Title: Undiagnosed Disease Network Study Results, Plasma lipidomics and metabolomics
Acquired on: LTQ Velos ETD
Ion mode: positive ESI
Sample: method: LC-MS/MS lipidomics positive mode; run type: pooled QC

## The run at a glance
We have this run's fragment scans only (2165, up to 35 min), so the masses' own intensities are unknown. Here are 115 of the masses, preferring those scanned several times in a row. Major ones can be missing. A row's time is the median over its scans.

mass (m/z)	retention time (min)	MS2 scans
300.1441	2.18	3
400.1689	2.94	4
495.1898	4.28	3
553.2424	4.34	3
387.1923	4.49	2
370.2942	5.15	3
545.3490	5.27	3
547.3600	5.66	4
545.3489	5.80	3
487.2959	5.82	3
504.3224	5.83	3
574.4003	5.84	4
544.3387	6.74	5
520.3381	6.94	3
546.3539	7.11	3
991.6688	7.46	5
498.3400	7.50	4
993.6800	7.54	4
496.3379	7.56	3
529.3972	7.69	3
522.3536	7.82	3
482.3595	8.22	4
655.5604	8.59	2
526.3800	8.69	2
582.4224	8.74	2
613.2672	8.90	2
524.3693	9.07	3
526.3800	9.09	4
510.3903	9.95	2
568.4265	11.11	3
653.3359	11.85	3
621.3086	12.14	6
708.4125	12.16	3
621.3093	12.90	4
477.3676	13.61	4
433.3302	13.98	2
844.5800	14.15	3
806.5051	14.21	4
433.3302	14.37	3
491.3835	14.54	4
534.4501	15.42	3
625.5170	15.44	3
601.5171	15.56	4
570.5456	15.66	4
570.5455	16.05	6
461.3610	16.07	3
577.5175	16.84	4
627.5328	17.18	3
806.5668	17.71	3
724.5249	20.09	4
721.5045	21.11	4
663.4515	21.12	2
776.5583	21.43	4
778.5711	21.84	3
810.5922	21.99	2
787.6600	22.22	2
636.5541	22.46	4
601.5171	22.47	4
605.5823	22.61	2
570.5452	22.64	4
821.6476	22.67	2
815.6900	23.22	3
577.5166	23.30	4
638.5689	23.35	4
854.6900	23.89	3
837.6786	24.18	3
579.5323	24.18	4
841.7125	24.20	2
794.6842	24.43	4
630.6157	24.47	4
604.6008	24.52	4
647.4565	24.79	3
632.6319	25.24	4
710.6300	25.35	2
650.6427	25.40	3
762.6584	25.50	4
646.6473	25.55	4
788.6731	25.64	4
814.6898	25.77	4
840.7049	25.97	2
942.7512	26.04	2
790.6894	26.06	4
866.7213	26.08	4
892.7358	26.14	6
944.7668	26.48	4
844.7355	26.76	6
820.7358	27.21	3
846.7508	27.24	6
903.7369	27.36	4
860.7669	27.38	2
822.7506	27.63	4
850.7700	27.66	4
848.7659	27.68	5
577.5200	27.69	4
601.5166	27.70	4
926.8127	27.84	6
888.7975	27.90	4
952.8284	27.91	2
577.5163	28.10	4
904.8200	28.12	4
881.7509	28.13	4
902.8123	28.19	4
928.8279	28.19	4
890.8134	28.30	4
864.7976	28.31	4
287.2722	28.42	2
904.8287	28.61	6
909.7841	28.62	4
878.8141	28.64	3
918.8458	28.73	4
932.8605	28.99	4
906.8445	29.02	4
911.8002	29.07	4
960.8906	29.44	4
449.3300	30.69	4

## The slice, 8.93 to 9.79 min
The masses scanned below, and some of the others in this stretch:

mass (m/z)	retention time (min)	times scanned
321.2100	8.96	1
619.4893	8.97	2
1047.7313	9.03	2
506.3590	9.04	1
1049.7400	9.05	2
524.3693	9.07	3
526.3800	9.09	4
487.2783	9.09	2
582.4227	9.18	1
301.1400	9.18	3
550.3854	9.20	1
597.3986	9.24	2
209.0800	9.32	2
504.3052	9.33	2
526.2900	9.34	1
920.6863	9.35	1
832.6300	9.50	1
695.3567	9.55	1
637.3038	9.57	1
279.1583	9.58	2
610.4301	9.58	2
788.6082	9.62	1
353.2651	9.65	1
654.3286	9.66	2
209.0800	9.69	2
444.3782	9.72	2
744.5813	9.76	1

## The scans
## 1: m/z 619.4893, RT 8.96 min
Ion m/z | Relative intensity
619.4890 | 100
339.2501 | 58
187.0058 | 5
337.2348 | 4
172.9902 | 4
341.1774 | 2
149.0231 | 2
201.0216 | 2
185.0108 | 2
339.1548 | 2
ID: Ion formula probably C36H68NaO6+. A better scan would help confirm this. Estimated probability 0.88.
Peaks: 619.4890 = precursor; 339.2501 = C18H36NaO4+; 149.0231 = C8H5O3+

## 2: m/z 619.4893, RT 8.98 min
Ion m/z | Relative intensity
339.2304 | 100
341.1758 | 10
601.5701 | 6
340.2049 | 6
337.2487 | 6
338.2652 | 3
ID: Ion formula probably C36H68NaO6+. A better scan would help confirm this.

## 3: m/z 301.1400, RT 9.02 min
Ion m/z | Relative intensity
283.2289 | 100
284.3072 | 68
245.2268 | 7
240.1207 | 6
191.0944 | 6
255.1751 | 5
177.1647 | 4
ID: Ion formula probably C16H22NaO4+. A better scan would help confirm this.

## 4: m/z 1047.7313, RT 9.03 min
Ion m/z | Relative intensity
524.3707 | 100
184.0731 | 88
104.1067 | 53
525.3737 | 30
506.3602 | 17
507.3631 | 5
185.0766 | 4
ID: Ion formula C52H109N2O14P2+; adduct and structure open. Estimated probability 0.99. Likely class: Glycerophospholipids.
Peaks: 184.0731 = C5H15NO4P+; 104.1067 = C5H14NO+

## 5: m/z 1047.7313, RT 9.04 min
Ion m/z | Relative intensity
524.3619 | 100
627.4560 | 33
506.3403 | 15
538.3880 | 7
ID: Ion formula C52H109N2O14P2+; adduct and structure open. A better scan would help confirm this. Much of the strong signal is not assigned to this ion.

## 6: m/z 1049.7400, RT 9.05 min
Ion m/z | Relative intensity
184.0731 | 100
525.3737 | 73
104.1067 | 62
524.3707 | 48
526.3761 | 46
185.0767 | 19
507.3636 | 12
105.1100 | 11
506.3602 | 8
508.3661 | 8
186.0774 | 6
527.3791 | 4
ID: Ion formula C52H109N2O14P2+; adduct and structure open. What was isolated is the M+2 isotope of that ion.

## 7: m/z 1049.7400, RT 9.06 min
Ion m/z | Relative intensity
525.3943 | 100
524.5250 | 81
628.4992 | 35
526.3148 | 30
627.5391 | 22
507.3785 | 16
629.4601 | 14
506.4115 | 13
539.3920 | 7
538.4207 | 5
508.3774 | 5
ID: Ion formula probably C52H109N2O14P2+. What was isolated is the M+2 isotope of that ion.

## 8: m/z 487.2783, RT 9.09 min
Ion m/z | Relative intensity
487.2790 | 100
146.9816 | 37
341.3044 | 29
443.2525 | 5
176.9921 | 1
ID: Ion C23H45NaO7P+, likely [M+Na]+ of C23H45O7P; structure open. Estimated probability 0.90. Likely class: Glycerophospholipids.
Chance of each structure for C23H45O7P [M+Na]+: CCCCCCCCCCCCCCCCCC(=O)OCC(O)COP1(=O)OCCO1 (in silico) 0.19; not listed 0.81
Peaks: 487.2790 = precursor; 341.3044 = C21H41O3+; 146.9816 = C2H5NaO4P+

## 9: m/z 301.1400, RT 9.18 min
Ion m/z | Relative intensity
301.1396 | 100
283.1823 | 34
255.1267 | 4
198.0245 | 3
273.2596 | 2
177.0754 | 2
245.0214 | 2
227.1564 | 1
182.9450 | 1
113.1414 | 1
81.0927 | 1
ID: Ion formula C16H22NaO4+; adduct and structure open. This ion alone may not settle the call.

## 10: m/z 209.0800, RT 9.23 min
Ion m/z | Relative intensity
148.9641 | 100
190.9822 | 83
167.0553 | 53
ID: Ion formula probably C11H13O4+. Much of the strong signal is not assigned to this ion.

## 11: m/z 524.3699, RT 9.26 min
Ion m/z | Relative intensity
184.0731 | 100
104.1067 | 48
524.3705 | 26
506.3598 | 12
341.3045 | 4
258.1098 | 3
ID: lysophosphatidylcholine; LPC 18:0; C26H54NO7P; [M+H]+.
Peaks: 524.3705 = precursor; 506.3598 = C26H53NO6P+ (H2O lost); 184.0731 = C5H15NO4P+; 104.1067 = C5H14NO+

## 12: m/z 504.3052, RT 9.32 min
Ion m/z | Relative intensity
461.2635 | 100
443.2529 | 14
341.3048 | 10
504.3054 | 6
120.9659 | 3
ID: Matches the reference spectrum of LPE 18:0: C23H48NO7P, ion [M+Na]+.
Peaks: 504.3054 = precursor; 461.2635 = C21H43NaO7P+ (C2H5N lost); 443.2529 = C21H41NaO6P+ (C2H7NO lost); 341.3048 = C21H41O3+

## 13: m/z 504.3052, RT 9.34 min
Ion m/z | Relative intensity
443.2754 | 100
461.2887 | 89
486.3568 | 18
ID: Ion formula C23H48NNaO7P+; adduct and structure open. A better scan would help confirm this.

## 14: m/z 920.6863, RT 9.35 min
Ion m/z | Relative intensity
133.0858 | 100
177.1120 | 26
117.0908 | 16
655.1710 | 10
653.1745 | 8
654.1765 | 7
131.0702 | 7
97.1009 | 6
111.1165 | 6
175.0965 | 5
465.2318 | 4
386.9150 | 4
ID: Ion C46H98NO16+, likely [M+NH4]+ of C46H94O16; structure open. Estimated probability 0.79.
Chance of each structure for C46H94O16 [M+NH4]+: CCCCCCCCCCCCCCCCOCCOCCOCCOCCOCCOCCOCCOCCOCCOCCOCCOCCOCCOCCOCCO 0.45; not listed 0.55
Peaks: 465.2318 = C21H37O11+; 177.1120 = C8H17O4+; 175.0965 = C8H15O4+; 133.0858 = C6H13O3+; 131.0702 = C6H11O3+; 117.0908 = C6H13O2+; 111.1165 = C8H15+; 97.1009 = C7H13+

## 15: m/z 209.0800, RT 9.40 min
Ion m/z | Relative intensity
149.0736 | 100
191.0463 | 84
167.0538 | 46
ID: Ion formula probably C11H13O4+. A better scan would help confirm this. Much of the strong signal is not assigned to this ion.

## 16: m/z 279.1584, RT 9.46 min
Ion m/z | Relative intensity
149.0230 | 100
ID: Ion C16H23O4+, likely [M+H]+ of C16H22O4; structure open. Estimated probability 0.86.
Chance of each structure for C16H22O4 [M+H]+: Dibutyl phthalate, CCCCOC(=O)c1ccccc1C(=O)OCCCC 0.29; Diisobutyl phthalate, CC(C)COC(=O)c1ccccc1C(=O)OCC(C)C 0.08; Octyl hydrogen phthalate, CCCCCCCCOC(=O)c1ccccc1C(=O)O 0.06; not listed 0.57
Peaks: 149.0230 = C8H5O3+

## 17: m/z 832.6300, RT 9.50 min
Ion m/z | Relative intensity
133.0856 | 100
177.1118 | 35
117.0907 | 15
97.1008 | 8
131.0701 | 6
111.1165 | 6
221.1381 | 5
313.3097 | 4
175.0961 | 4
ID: [M+NH4]+ of C42H86O14; a weak lead is CCCCCCCCCCCCCCCCOCCOCCOCCOCCOCCOCCOCCOCCOCCOCCOCCOCCOCCO or something close to it. Estimated probability 0.56. Likely class: Organooxygen compounds.
Peaks: 313.3097 = C20H41O2+; 221.1381 = C10H21O5+; 177.1118 = C8H17O4+; 175.0961 = C8H15O4+; 133.0856 = C6H13O3+; 131.0701 = C6H11O3+; 117.0907 = C6H13O2+; 111.1165 = C8H15+; 97.1008 = C7H13+

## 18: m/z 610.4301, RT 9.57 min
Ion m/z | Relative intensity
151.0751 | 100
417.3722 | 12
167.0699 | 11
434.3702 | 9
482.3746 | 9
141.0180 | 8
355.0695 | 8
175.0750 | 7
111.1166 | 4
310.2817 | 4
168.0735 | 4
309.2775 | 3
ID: Ion C34H60NO8+, likely [M+NH4]+ of C34H56O8; structure open. Estimated probability 0.91. Likely class: Prenol lipids.
Chance of each structure for C34H56O8 [M+NH4]+: Cc1c(OC2OC(C(=O)O)C(O)C(O)C2O)cc2c(c1C)OC(C)(CCCC(C)CCCC(C)CCCC(C)C)CC2 (in silico) 0.14; not listed 0.86
Peaks: 417.3722 = C28H49O2+; 175.0750 = C11H11O2+; 167.0699 = C9H11O3+; 151.0751 = C9H11O2+; 141.0180 = C6H5O4+; 111.1166 = C8H15+

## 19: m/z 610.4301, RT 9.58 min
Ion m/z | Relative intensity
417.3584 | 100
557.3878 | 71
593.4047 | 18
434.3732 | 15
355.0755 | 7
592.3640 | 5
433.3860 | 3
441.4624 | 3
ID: Ion C34H60NO8+, likely [M+NH4]+ of C34H56O8; structure open. Estimated probability 0.85. Likely class: Prenol lipids. A better scan would help confirm this.
Chance of each structure for C34H56O8 [M+NH4]+: Cc1c(OC2OC(C(=O)O)C(O)C(O)C2O)cc2c(c1C)OC(C)(CCCC(C)CCCC(C)CCCC(C)C)CC2 (in silico) 0.11; not listed 0.89
Peaks: 593.4047 = C34H57O8+ (NH3 lost); 434.3732 = C28H50O3+•; 417.3584 = C24H49O5+

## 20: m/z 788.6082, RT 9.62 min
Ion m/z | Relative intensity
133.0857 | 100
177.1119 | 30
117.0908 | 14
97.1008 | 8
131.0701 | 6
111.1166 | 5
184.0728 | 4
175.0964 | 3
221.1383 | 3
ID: [M+NH4]+ of C40H82O13; a weak lead is CCCCCCCCCCCCCCCCOCCOCCOCCOCCOCCOCCOCCOCCOCCOCCOCCOCCO or something close to it. Estimated probability 0.58. Likely class: Organooxygen compounds.
Peaks: 177.1119 = C8H17O4+; 133.0857 = C6H13O3+; 131.0701 = C6H11O3+; 117.0908 = C6H13O2+; 111.1166 = C8H15+; 97.1008 = C7H13+

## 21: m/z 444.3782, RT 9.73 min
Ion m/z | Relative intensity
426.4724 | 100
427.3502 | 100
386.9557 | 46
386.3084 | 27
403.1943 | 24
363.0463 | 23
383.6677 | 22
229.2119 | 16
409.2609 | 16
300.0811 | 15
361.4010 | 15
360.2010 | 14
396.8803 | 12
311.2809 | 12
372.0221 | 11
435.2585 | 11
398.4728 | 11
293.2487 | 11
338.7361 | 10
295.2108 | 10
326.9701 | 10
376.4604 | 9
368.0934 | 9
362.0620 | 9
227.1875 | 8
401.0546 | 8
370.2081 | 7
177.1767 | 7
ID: Reads as siloxane background ion. A better scan would help confirm this. Estimated probability 0.93.

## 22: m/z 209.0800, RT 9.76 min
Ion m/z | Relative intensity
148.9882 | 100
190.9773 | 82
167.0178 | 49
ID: Ion formula probably C11H13O4+. A better scan would help confirm this. Much of the strong signal is not assigned to this ion.

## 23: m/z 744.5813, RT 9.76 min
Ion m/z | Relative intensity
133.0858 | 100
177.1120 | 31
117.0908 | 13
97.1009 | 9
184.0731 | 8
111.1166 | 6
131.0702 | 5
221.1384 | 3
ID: [M+NH4]+ of C38H78O12; a weak lead is CCCCCCCCCCCCCCCCOCCOCCOCCOCCOCCOCCOCCOCCOCCOCCOCCO or something close to it. Estimated probability 0.62. Likely class: Organooxygen compounds.
Peaks: 177.1120 = C8H17O4+; 133.0858 = C6H13O3+; 131.0702 = C6H11O3+; 117.0908 = C6H13O2+; 111.1166 = C8H15+; 97.1009 = C7H13+

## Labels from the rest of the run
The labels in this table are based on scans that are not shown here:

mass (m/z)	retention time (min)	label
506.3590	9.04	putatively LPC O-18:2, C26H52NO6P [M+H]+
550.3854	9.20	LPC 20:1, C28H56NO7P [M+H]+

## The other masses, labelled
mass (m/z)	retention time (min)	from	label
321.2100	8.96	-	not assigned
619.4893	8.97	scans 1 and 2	tentatively C36H68NaO6+
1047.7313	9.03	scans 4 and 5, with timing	probably [2M+H]+ of the molecule that gives 524.3693 (LPC 18:0)
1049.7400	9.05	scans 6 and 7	perhaps an isotope peak of C52H109N2O14P2+
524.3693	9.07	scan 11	LPC 18:0, C26H54NO7P [M+H]+
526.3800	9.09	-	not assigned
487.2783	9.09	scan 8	probably C23H45O7P [M+Na]+
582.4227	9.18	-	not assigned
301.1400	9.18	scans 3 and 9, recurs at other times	tentatively C16H22NaO4+ (perhaps background, or a peak's tail)
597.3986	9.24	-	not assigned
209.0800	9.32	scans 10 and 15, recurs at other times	tentatively C11H13O4+ (the spectrum may be mixed) (perhaps background, or a peak's tail)
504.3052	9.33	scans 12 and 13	putatively LPE 18:0, C23H48NO7P [M+Na]+
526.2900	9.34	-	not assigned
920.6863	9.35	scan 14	probably C46H94O16 [M+NH4]+
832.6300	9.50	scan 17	tentatively CCCCCCCCCCCCCCCCOCCOCCOCCOCCOCCOCCOCCOCCOCCOCCOCCOCCOCCO or an isomer, C42H86O14 [M+NH4]+, usually a lab contaminant
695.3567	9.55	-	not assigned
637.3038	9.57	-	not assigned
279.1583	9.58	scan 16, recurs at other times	probably C16H22O4 [M+H]+ (perhaps background, or a peak's tail)
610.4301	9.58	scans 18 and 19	probably C34H56O8 [M+NH4]+
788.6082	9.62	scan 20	tentatively CCCCCCCCCCCCCCCCOCCOCCOCCOCCOCCOCCOCCOCCOCCOCCOCCOCCO or an isomer, C40H82O13 [M+NH4]+, usually a lab contaminant
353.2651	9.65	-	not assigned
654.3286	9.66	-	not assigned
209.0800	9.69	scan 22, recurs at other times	tentatively C11H13O4+ (the spectrum may be mixed) (perhaps background, or a peak's tail)
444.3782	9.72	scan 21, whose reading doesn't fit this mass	not assigned
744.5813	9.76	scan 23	tentatively CCCCCCCCCCCCCCCCOCCOCCOCCOCCOCCOCCOCCOCCOCCOCCOCCO or an isomer, C38H78O12 [M+NH4]+, usually a lab contaminant

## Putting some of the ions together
- At 9.07 min, 2 masses probably come from one molecule, LPC 18:0 (C26H54NO7P): 524.3693 [M+H]+ and 1047.7313 [2M+H]+.